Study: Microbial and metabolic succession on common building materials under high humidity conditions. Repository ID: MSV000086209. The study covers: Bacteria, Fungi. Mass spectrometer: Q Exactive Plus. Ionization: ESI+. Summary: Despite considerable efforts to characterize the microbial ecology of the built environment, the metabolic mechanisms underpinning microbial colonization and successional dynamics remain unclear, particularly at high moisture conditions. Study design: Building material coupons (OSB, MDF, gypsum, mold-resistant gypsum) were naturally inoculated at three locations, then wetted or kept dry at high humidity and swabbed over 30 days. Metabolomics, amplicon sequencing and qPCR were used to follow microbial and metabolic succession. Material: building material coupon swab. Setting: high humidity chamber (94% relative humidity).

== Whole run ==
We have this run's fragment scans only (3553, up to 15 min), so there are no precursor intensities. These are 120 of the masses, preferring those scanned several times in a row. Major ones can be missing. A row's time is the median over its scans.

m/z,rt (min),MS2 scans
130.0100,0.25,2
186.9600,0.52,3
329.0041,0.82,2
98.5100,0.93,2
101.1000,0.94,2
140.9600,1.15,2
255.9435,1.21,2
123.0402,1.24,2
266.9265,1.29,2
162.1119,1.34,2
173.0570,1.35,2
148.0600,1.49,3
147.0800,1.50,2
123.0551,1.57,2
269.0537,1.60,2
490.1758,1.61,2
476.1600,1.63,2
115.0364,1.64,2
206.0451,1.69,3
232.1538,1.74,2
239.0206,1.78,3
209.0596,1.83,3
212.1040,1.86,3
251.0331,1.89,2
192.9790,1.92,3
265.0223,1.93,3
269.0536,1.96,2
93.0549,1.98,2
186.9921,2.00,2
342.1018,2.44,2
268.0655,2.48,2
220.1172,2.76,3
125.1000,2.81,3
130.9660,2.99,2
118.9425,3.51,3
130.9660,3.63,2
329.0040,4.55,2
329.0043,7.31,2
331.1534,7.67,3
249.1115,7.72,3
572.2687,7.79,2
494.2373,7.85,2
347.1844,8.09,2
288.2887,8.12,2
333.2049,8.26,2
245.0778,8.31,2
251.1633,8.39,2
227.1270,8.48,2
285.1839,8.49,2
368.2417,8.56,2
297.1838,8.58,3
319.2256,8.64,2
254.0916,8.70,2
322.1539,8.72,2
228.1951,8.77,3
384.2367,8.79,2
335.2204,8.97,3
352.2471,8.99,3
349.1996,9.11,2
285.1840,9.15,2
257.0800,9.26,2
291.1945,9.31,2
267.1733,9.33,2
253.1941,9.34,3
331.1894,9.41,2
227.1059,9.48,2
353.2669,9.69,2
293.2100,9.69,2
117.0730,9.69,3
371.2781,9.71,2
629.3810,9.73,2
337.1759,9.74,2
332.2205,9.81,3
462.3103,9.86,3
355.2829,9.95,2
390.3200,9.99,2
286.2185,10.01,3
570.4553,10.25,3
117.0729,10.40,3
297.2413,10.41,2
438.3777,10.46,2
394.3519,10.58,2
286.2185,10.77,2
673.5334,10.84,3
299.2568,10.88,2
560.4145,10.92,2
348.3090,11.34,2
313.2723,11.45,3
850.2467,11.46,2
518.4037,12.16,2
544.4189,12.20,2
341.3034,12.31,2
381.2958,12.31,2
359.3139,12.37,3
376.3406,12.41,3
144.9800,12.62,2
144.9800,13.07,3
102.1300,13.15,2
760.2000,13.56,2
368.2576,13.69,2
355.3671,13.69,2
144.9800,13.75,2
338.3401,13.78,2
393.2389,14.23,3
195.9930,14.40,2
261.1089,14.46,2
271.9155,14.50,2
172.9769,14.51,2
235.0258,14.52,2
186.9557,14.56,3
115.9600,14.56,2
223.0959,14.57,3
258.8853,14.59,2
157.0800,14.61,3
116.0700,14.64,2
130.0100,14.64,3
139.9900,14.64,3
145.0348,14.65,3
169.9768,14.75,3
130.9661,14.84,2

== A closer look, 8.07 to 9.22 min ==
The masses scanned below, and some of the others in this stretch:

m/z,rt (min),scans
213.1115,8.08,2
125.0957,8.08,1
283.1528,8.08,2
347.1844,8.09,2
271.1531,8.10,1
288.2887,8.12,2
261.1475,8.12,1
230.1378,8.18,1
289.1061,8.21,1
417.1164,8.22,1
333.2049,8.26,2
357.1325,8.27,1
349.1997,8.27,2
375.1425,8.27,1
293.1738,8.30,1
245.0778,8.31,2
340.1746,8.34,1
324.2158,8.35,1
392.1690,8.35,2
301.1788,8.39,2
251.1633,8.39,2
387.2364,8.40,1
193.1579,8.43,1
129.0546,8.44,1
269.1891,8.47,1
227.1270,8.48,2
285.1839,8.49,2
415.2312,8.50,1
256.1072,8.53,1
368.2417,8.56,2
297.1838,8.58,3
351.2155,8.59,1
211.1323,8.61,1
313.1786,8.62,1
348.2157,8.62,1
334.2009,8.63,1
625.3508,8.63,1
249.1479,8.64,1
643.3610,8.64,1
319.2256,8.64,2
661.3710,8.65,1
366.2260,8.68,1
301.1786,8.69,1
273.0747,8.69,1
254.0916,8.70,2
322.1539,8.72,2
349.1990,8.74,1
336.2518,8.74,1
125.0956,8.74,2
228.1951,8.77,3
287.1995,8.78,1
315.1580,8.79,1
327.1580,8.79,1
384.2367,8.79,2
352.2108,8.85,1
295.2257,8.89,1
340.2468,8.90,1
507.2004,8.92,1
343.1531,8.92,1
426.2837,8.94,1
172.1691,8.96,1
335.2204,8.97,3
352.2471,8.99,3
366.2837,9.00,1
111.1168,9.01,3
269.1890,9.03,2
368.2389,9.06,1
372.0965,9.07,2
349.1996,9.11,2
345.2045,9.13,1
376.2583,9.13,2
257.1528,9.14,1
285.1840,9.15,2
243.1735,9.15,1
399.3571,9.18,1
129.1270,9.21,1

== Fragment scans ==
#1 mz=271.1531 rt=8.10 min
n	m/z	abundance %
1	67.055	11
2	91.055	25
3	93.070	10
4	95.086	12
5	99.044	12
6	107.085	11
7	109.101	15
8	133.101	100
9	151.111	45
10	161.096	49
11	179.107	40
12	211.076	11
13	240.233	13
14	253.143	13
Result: Ion formula C14H23O5+; adduct and structure open. Confidence 0.99.
Peaks: m/z 67.055 C5H7+; m/z 91.055 C7H7+; m/z 93.070 C7H9+; m/z 95.086 C7H11+; m/z 99.044 C5H7O2+; m/z 107.085 C8H11+; m/z 109.101 C8H13+; m/z 133.101 C10H13+; m/z 151.111 C10H15O+; m/z 161.096 C11H13O+; m/z 179.107 C11H15O2+; m/z 253.143 C14H21O4+

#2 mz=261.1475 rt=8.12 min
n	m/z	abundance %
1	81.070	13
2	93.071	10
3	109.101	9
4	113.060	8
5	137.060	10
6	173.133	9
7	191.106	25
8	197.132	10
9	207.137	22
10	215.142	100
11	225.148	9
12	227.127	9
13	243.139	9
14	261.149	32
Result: Ion formula C16H21O3+; adduct and structure open. Confidence 0.99.
Peaks: m/z 81.070 C6H9+; m/z 93.071 C7H9+; m/z 109.101 C8H13+; m/z 113.060 C6H9O2+; m/z 137.060 C8H9O2+; m/z 173.133 C13H17+; m/z 191.106 C12H15O2+; m/z 197.132 C15H17+; m/z 207.137 C13H19O2+; m/z 215.142 C15H19O+; m/z 243.139 C16H19O2+; m/z 261.149 C16H21O3+ precursor

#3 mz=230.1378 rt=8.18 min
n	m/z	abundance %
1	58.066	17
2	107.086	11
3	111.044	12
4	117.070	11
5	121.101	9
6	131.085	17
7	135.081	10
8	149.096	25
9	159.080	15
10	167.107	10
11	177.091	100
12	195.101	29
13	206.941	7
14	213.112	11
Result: C11H20NO4+; most likely C11H16O4 as [M+NH4]+. No structure assigned. Confidence 0.94.
Peaks: m/z 107.086 C8H11+; m/z 111.044 C6H7O2+; m/z 117.070 C9H9+; m/z 121.101 C9H13+; m/z 131.085 C10H11+; m/z 135.081 C9H11O+; m/z 149.096 C10H13O+; m/z 159.080 C11H11O+; m/z 167.107 C10H15O2+; m/z 177.091 C11H13O2+; m/z 195.101 C11H15O3+; m/z 213.112 C11H17O4+

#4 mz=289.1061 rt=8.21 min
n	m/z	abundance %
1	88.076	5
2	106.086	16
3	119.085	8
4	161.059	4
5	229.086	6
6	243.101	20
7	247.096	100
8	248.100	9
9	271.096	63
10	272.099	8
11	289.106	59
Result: C16H17O5+; most likely C16H16O5 as [M+H]+. No structure assigned. Confidence 0.95.
Ranked candidates for C16H16O5 [M+H]+: 0.06 COc1cc(O)cc2cc3c(c(O)c12)C(=O)CC(C)(O)C3; 0.04 Torosachrysone, COc1cc(O)c2c(O)c3c(cc2c1)CC(C)(O)CC3=O; 0.90 none of these
Peaks: m/z 119.085 C9H11+; m/z 229.086 C14H13O3+; m/z 243.101 C15H15O3+; m/z 247.096 C14H15O4+; m/z 271.096 C16H15O4+; m/z 289.106 C16H17O5+ precursor

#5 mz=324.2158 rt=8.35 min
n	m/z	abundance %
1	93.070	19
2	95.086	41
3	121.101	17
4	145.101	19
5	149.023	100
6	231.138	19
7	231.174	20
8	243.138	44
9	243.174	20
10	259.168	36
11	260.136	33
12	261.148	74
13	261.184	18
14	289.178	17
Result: Ion formula C18H30NO4+; adduct and structure open. Confidence 0.99.
Peaks: m/z 93.070 C7H9+; m/z 95.086 C7H11+; m/z 121.101 C9H13+; m/z 145.101 C11H13+; m/z 149.023 C8H5O3+; m/z 231.138 C15H19O2+; m/z 231.174 C16H23O+; m/z 243.138 C16H19O2+; m/z 243.174 C17H23O+; m/z 259.168 C17H23O2+; m/z 261.148 C16H21O3+; m/z 261.184 C17H25O2+; m/z 289.178 C18H25O3+

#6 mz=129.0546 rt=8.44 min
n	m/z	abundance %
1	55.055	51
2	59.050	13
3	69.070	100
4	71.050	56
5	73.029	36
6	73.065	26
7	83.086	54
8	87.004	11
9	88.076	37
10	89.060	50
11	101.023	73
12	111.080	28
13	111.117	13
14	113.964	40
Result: C6H9O3+; most likely C6H8O3 as [M+H]+. No structure assigned. Confidence 0.75.
Peaks: m/z 55.055 C4H7+; m/z 59.050 C3H7O+; m/z 71.050 C4H7O+; m/z 73.029 C3H5O2+; m/z 73.065 C4H9O+; m/z 101.023 C4H5O3+

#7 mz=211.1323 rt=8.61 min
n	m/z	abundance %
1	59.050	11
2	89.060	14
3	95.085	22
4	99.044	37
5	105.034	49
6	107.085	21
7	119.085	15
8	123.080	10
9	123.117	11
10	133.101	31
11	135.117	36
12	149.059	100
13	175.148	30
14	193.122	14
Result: Ion formula C12H19O3+; adduct and structure open. Confidence 1.00.
Peaks: m/z 59.050 C3H7O+; m/z 95.085 C7H11+; m/z 99.044 C5H7O2+; m/z 105.034 C7H5O+; m/z 107.085 C8H11+; m/z 119.085 C9H11+; m/z 123.080 C8H11O+; m/z 123.117 C9H15+; m/z 133.101 C10H13+; m/z 135.117 C10H15+; m/z 149.059 C9H9O2+; m/z 193.122 C12H17O2+

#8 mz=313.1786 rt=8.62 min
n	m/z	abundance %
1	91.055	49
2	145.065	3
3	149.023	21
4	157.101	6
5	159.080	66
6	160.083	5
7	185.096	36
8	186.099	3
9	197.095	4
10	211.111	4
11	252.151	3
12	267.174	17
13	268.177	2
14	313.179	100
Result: Ion formula C20H25O3+; adduct and structure open. Confidence 1.00.
Peaks: m/z 91.055 C7H7+; m/z 145.065 C10H9O+; m/z 149.023 C8H5O3+; m/z 157.101 C12H13+; m/z 159.080 C11H11O+; m/z 185.096 C13H13O+; m/z 197.095 C14H13O+; m/z 211.111 C15H15O+; m/z 267.174 C19H23O+; m/z 313.179 C20H25O3+ precursor

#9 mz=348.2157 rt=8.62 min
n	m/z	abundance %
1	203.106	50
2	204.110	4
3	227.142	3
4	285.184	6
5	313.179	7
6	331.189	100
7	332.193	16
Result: C20H30NO4+; most likely C20H26O4 as [M+NH4]+. No structure assigned. Confidence 0.99. Likely class: Prenol lipids.
Ranked candidates for C20H26O4 [M+NH4]+: 0.17 15-Hydroxy-7-oxodehydroabietic acid, CC(C)(O)c1ccc2c(c1)C(=O)CC1C(C)(C(=O)O)CCCC21C; 0.83 none of these
Peaks: m/z 203.106 C13H15O2+; m/z 285.184 C19H25O2+; m/z 313.179 C20H25O3+; m/z 331.189 C20H27O4+

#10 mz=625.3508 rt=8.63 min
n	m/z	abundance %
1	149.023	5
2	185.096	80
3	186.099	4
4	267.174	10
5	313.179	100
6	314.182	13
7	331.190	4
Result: Ion formula C40H49O6+; adduct and structure open. Confidence 0.97.
Peaks: m/z 149.023 C8H5O3+; m/z 185.096 C13H13O+; m/z 267.174 C19H23O+; m/z 313.179 C20H25O3+; m/z 331.190 C20H27O4+

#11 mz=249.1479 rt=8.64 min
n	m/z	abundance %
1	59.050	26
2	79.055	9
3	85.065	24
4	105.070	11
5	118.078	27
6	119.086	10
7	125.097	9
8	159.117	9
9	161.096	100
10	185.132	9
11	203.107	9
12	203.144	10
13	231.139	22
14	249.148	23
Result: Ion formula C15H21O3+; adduct and structure open. Confidence 1.00.
Peaks: m/z 59.050 C3H7O+; m/z 79.055 C6H7+; m/z 85.065 C5H9O+; m/z 105.070 C8H9+; m/z 118.078 C9H10+•; m/z 119.086 C9H11+; m/z 125.097 C8H13O+; m/z 159.117 C12H15+; m/z 161.096 C11H13O+; m/z 185.132 C14H17+; m/z 203.107 C13H15O2+; m/z 203.144 C14H19O+; m/z 231.139 C15H19O2+; m/z 249.148 C15H21O3+ precursor

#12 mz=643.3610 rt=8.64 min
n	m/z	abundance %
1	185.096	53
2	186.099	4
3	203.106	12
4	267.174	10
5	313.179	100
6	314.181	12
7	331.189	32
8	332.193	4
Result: Ion formula C40H51O7+; adduct and structure open. Another ion of the same compound would help confirm this. Confidence 0.95.
Peaks: m/z 185.096 C13H13O+; m/z 203.106 C13H15O2+; m/z 267.174 C19H23O+; m/z 313.179 C20H25O3+; m/z 331.189 C20H27O4+

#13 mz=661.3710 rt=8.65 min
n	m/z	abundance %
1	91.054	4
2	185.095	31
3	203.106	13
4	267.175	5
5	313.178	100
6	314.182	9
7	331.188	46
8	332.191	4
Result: Elutes with scan 9, and the two masses fit one molecule, C20H26O4, as [M+NH4]+ there and [2M+H]+ here. That would make the ion C40H53O8+.
Peaks: m/z 185.095 C13H13O+; m/z 203.106 C13H15O2+; m/z 267.175 C19H23O+; m/z 313.178 C20H25O3+

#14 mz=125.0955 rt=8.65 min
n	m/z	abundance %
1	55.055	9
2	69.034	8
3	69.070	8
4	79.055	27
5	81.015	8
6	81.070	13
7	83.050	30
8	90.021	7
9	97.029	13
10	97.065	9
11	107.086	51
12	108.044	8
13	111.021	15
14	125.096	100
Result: Ion formula C8H13O+; adduct and structure open. Confidence 1.00.
Peaks: m/z 55.055 C4H7+; m/z 69.034 C4H5O+; m/z 69.070 C5H9+; m/z 79.055 C6H7+; m/z 81.070 C6H9+; m/z 83.050 C5H7O+; m/z 97.065 C6H9O+; m/z 107.086 C8H11+; m/z 125.096 C8H13O+ precursor

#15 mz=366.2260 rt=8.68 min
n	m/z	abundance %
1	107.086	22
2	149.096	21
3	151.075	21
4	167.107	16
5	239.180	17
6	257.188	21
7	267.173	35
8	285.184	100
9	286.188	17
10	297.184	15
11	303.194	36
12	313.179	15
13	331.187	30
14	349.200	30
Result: C20H32NO5+; most likely C20H28O5 as [M+NH4]+. No structure assigned. Confidence 0.95.
Peaks: m/z 107.086 C8H11+; m/z 149.096 C10H13O+; m/z 151.075 C9H11O2+; m/z 167.107 C10H15O2+; m/z 239.180 C18H23+; m/z 267.173 C19H23O+; m/z 285.184 C19H25O2+; m/z 303.194 C19H27O3+; m/z 313.179 C20H25O3+; m/z 349.200 C20H29O5+

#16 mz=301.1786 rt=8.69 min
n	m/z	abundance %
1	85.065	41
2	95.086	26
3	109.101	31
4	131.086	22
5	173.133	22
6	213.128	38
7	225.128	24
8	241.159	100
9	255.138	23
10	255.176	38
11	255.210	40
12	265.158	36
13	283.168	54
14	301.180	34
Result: Ion formula C19H25O3+; adduct and structure open. Confidence 1.00.
Peaks: m/z 85.065 C5H9O+; m/z 95.086 C7H11+; m/z 109.101 C8H13+; m/z 131.086 C10H11+; m/z 173.133 C13H17+; m/z 213.128 C15H17O+; m/z 241.159 C17H21O+; m/z 255.138 C17H19O2+; m/z 265.158 C19H21O+; m/z 283.168 C19H23O2+; m/z 301.180 C19H25O3+ precursor

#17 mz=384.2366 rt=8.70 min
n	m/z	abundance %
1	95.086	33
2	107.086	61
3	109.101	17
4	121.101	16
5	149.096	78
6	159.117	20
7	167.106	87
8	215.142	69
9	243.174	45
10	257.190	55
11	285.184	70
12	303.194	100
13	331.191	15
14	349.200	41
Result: C20H34NO6+; most likely C20H30O6 as [M+NH4]+. No structure assigned. Confidence 0.95.
Peaks: m/z 95.086 C7H11+; m/z 107.086 C8H11+; m/z 109.101 C8H13+; m/z 121.101 C9H13+; m/z 149.096 C10H13O+; m/z 159.117 C12H15+; m/z 167.106 C10H15O2+; m/z 243.174 C17H23O+; m/z 257.190 C18H25O+; m/z 285.184 C19H25O2+; m/z 303.194 C19H27O3+; m/z 331.191 C20H27O4+; m/z 349.200 C20H29O5+

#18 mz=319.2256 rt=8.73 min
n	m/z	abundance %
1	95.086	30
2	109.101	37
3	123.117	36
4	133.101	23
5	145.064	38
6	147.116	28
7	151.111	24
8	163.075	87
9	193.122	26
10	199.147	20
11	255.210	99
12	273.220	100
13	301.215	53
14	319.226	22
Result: Ion formula C20H31O3+; adduct and structure open. Confidence 1.00.
Peaks: m/z 95.086 C7H11+; m/z 109.101 C8H13+; m/z 123.117 C9H15+; m/z 133.101 C10H13+; m/z 145.064 C10H9O+; m/z 147.116 C11H15+; m/z 151.111 C10H15O+; m/z 163.075 C10H11O2+; m/z 193.122 C12H17O2+; m/z 199.147 C15H19+; m/z 255.210 C19H27+; m/z 273.220 C19H29O+; m/z 319.226 C20H31O3+ precursor

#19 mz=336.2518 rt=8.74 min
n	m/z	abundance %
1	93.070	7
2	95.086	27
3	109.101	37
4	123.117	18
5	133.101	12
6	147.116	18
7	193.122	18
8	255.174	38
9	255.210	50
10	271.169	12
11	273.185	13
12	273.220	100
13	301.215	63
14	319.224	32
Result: Ion formula C20H34NO3+; adduct and structure open. Confidence 1.00. Likely class: Prenol lipids.
Peaks: m/z 93.070 C7H9+; m/z 95.086 C7H11+; m/z 109.101 C8H13+; m/z 123.117 C9H15+; m/z 133.101 C10H13+; m/z 147.116 C11H15+; m/z 193.122 C12H17O2+; m/z 255.174 C18H23O+; m/z 255.210 C19H27+; m/z 273.185 C18H25O2+; m/z 273.220 C19H29O+; m/z 301.215 C20H29O2+

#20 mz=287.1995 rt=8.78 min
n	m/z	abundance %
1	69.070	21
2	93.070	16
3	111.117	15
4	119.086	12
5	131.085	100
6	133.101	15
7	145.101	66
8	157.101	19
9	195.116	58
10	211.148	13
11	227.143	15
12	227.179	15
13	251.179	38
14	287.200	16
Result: Ion formula C19H27O2+; adduct and structure open. Confidence 0.99.
Peaks: m/z 69.070 C5H9+; m/z 93.070 C7H9+; m/z 111.117 C8H15+; m/z 119.086 C9H11+; m/z 131.085 C10H11+; m/z 133.101 C10H13+; m/z 145.101 C11H13+; m/z 157.101 C12H13+; m/z 211.148 C16H19+; m/z 227.143 C16H19O+; m/z 227.179 C17H23+; m/z 251.179 C19H23+; m/z 287.200 C19H27O2+ precursor

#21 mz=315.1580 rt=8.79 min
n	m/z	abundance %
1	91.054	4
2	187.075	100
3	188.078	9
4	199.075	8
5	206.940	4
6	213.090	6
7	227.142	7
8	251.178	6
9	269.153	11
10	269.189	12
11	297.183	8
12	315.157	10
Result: Ion formula C19H23O4+; adduct and structure open. Confidence 0.99.
Peaks: m/z 187.075 C12H11O2+; m/z 199.075 C13H11O2+; m/z 213.090 C14H13O2+; m/z 227.142 C16H19O+; m/z 269.153 C18H21O2+; m/z 315.157 C19H23O4+ precursor

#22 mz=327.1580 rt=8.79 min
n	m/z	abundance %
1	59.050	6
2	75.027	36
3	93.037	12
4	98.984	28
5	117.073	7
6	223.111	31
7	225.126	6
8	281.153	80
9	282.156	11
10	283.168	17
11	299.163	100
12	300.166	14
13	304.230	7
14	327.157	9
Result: Ion formula C20H23O4+; adduct and structure open. Confidence 0.99.
Ranked candidates: 0.32 CC12CCCC3(C)C1=C(OC2=O)C(=O)c1cc(C(C)(C)O)ccc13 as [M+H]+; 0.05 Cc1cc(=O)c(C)c2c3c1CC1C4CC(C)C(CC2)(C(=O)O4)C31O as [M+H]+; 0.05 Cc1c2c3c(cc(=O)c1C)CCC14C(=O)OC(CC1C)C(C2)C34O as [M+H]+; 0.04 CC1(C(=O)O)CCCC2(C)C1=C(O)C(=O)c1cc(C(C)(C)O)ccc12 as [M+H-H2O]+; 0.54 none of these
Peaks: m/z 59.050 C3H7O+; m/z 223.111 C16H15O+; m/z 225.126 C16H17O+; m/z 281.153 C19H21O2+; m/z 283.168 C19H23O2+; m/z 299.163 C19H23O3+; m/z 327.157 C20H23O4+ precursor

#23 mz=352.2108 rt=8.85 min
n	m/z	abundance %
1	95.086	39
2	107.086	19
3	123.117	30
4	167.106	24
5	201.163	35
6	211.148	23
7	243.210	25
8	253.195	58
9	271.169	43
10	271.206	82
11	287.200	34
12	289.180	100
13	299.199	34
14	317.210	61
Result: C19H30NO5+; most likely C19H26O5 as [M+NH4]+. No structure assigned. Confidence 0.84.
Peaks: m/z 95.086 C7H11+; m/z 107.086 C8H11+; m/z 123.117 C9H15+; m/z 167.106 C10H15O2+; m/z 201.163 C15H21+; m/z 211.148 C16H19+; m/z 243.210 C18H27+; m/z 271.169 C18H23O2+; m/z 289.180 C18H25O3+

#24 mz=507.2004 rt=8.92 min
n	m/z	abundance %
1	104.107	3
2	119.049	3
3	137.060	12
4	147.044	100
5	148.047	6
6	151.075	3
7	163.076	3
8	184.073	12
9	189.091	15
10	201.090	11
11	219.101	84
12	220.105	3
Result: Level 3: C29H30O8 | [M+H]+ | Lariciresinol p-coumarate or isomer | COc1cc(CC2COC(c3ccc(O)c(OC)c3)C2COC(=O)C=Cc2ccc(O)cc2)ccc1O. Compound class: Furanoid lignans.
Peaks: m/z 119.049 C8H7O+; m/z 137.060 C8H9O2+; m/z 147.044 C9H7O2+; m/z 151.075 C9H11O2+; m/z 163.076 C10H11O2+; m/z 189.091 C12H13O2+; m/z 201.090 C13H13O2+; m/z 219.101 C13H15O3+

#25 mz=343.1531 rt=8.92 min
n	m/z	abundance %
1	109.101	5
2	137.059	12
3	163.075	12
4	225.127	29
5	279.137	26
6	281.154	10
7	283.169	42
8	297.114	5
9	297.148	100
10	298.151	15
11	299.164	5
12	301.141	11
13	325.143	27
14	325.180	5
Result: Ion formula C20H23O5+; adduct and structure open. Confidence 0.99.
Peaks: m/z 109.101 C8H13+; m/z 137.059 C8H9O2+; m/z 163.075 C10H11O2+; m/z 225.127 C16H17O+; m/z 279.137 C19H19O2+; m/z 281.154 C19H21O2+; m/z 297.148 C19H21O3+; m/z 299.164 C19H23O3+; m/z 325.143 C20H21O4+

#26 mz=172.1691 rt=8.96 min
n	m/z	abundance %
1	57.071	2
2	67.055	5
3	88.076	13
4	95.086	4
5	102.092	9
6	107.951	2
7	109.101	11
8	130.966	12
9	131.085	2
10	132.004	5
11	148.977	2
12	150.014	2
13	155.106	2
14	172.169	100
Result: C10H22NO+; most likely C10H21NO as [M+H]+. No structure assigned. Confidence 0.95.
Ranked candidates for C10H21NO [M+H]+: 0.19 Decanamide, CCCCCCCCCC(N)=O; 0.08 N,N-Dimethyloctanamide, CCCCCCCC(=O)N(C)C; 0.73 none of these
Peaks: m/z 57.071 C4H9+; m/z 67.055 C5H7+; m/z 88.076 C4H10NO+; m/z 95.086 C7H11+; m/z 102.092 C5H12NO+; m/z 109.101 C8H13+; m/z 172.169 C10H22NO+ precursor

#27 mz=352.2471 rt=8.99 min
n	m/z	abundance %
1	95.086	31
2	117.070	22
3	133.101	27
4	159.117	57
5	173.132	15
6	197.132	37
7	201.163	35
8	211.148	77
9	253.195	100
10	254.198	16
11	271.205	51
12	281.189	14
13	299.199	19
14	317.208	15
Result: C20H34NO4+; most likely C20H30O4 as [M+NH4]+. No structure assigned. Confidence 0.96.
Peaks: m/z 95.086 C7H11+; m/z 117.070 C9H9+; m/z 133.101 C10H13+; m/z 159.117 C12H15+; m/z 173.132 C13H17+; m/z 201.163 C15H21+; m/z 253.195 C19H25+; m/z 271.205 C19H27O+; m/z 281.189 C20H25O+; m/z 299.199 C20H27O2+

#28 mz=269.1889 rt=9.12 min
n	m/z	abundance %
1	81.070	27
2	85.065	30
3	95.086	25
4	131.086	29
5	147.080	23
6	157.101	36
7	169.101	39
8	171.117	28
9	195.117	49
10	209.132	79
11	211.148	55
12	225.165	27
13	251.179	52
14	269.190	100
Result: Ion formula C19H25O+; adduct and structure open. Confidence 1.00.
Peaks: m/z 81.070 C6H9+; m/z 85.065 C5H9O+; m/z 95.086 C7H11+; m/z 131.086 C10H11+; m/z 147.080 C10H11O+; m/z 157.101 C12H13+; m/z 169.101 C13H13+; m/z 171.117 C13H15+; m/z 195.117 C15H15+; m/z 209.132 C16H17+; m/z 211.148 C16H19+; m/z 251.179 C19H23+; m/z 269.190 C19H25O+ precursor

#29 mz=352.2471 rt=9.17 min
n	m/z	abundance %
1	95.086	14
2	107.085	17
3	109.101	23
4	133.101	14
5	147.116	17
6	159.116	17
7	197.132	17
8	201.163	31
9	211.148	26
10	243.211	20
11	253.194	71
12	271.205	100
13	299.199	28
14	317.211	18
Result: C20H34NO4+; most likely C20H30O4 as [M+NH4]+. No structure assigned. Confidence 0.97.
Ranked candidates for C20H30O4 [M+NH4]+: 0.06 CC12CCC3(C1)C(=O)CC1C(C)(C(=O)O)CCCC1(C)C3C(O)C2; 0.05 CC12CCOC1C1C(=O)CC3C(C)(C(=O)O)CCCC3(C)C1CC2; 0.89 none of these
Peaks: m/z 95.086 C7H11+; m/z 107.085 C8H11+; m/z 109.101 C8H13+; m/z 133.101 C10H13+; m/z 147.116 C11H15+; m/z 159.116 C12H15+; m/z 201.163 C15H21+; m/z 243.211 C18H27+; m/z 253.194 C19H25+; m/z 271.205 C19H27O+; m/z 299.199 C20H27O2+; m/z 317.211 C20H29O3+

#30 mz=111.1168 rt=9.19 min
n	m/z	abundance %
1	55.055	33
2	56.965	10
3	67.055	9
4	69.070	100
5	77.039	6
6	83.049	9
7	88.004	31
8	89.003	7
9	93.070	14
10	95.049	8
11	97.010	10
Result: Ion formula C8H15+; adduct and structure open. Confidence 1.00.
Peaks: m/z 55.055 C4H7+; m/z 67.055 C5H7+; m/z 69.070 C5H9+

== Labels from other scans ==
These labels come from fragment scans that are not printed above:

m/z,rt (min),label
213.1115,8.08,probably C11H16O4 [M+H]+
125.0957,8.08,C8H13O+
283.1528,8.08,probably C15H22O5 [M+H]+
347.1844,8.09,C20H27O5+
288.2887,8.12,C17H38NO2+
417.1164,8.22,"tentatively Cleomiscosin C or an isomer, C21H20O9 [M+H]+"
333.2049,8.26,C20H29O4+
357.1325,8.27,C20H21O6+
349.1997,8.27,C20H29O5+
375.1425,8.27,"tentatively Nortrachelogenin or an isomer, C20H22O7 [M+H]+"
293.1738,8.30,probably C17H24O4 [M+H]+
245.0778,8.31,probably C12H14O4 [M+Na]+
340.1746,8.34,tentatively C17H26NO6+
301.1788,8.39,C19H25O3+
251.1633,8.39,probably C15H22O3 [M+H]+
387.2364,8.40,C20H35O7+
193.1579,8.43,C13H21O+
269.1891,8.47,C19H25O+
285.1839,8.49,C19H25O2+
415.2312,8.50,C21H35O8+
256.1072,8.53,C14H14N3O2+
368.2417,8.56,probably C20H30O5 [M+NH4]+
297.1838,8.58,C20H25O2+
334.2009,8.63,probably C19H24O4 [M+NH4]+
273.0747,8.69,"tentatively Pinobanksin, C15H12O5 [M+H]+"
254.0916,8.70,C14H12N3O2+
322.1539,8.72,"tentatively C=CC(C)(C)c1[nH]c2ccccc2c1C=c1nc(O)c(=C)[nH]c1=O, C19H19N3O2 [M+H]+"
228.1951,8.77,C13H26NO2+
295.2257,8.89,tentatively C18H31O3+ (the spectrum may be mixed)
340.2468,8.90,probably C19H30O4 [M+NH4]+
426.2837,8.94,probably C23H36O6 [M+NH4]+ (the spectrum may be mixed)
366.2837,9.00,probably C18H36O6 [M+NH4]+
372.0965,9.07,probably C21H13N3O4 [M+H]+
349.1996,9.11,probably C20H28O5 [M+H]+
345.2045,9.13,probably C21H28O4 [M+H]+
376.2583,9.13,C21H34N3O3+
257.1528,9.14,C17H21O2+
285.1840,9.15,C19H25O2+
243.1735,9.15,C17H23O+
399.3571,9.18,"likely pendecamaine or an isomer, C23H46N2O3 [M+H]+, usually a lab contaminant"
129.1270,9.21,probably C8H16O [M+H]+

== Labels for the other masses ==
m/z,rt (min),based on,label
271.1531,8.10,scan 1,C14H23O5+
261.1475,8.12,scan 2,C16H21O3+
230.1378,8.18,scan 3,probably C11H16O4 [M+NH4]+
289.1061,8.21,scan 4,probably C16H16O5 [M+H]+
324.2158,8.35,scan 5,C18H30NO4+
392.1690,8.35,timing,probably [M+NH4]+ of the molecule that gives 375.1425 (tentatively Nortrachelogenin or an isomer)
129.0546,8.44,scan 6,probably C6H8O3 [M+H]+
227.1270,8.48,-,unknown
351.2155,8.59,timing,probably [M+H]+ of the molecule that gives 368.2417 (C20H30O5)
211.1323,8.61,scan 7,C12H19O3+
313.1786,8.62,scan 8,C20H25O3+
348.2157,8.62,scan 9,probably C20H26O4 [M+NH4]+
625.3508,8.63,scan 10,C40H49O6+
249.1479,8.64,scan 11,C15H21O3+
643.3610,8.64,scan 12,probably C40H51O7+
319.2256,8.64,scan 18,C20H31O3+
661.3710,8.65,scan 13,C40H53O8+
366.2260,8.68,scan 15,probably C20H28O5 [M+NH4]+
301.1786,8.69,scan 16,C19H25O3+
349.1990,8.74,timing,probably [M+H]+ of the molecule that gives 366.2260 (C20H28O5)
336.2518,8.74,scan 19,C20H34NO3+
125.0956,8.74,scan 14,C8H13O+
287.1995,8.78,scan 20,C19H27O2+
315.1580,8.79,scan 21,C19H23O4+
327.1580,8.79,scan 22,C20H23O4+
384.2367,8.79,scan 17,probably C20H30O6 [M+NH4]+
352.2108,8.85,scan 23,probably C19H26O5 [M+NH4]+
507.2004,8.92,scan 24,"tentatively Lariciresinol p-coumarate or an isomer, C29H30O8 [M+H]+"
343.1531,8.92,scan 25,C20H23O5+
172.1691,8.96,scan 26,probably C10H21NO [M+H]+
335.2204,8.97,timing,probably [M+H]+ of the molecule that gives 352.2471 (C20H30O4)
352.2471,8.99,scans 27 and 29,probably C20H30O4 [M+NH4]+
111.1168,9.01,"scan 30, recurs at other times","C8H15+ (perhaps background, or a peak's tail)"
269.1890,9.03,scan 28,C19H25O+
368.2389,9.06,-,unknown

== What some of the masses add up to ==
- At 8.27 min, 2 masses probably come from one molecule, tentatively Nortrachelogenin or an isomer (C20H22O7): 375.1425 [M+H]+ and 392.1690 [M+NH4]+.
- At 8.56 min, 2 masses probably come from one molecule, C20H30O5: 368.2417 [M+NH4]+ and 351.2155 [M+H]+.
- At 8.68 min, 2 masses probably come from one molecule, C20H28O5: 366.2260 [M+NH4]+ and 349.1990 [M+H]+.
- At 8.99 min, 2 masses probably come from one molecule, C20H30O4: 352.2471 [M+NH4]+ and 335.2204 [M+H]+.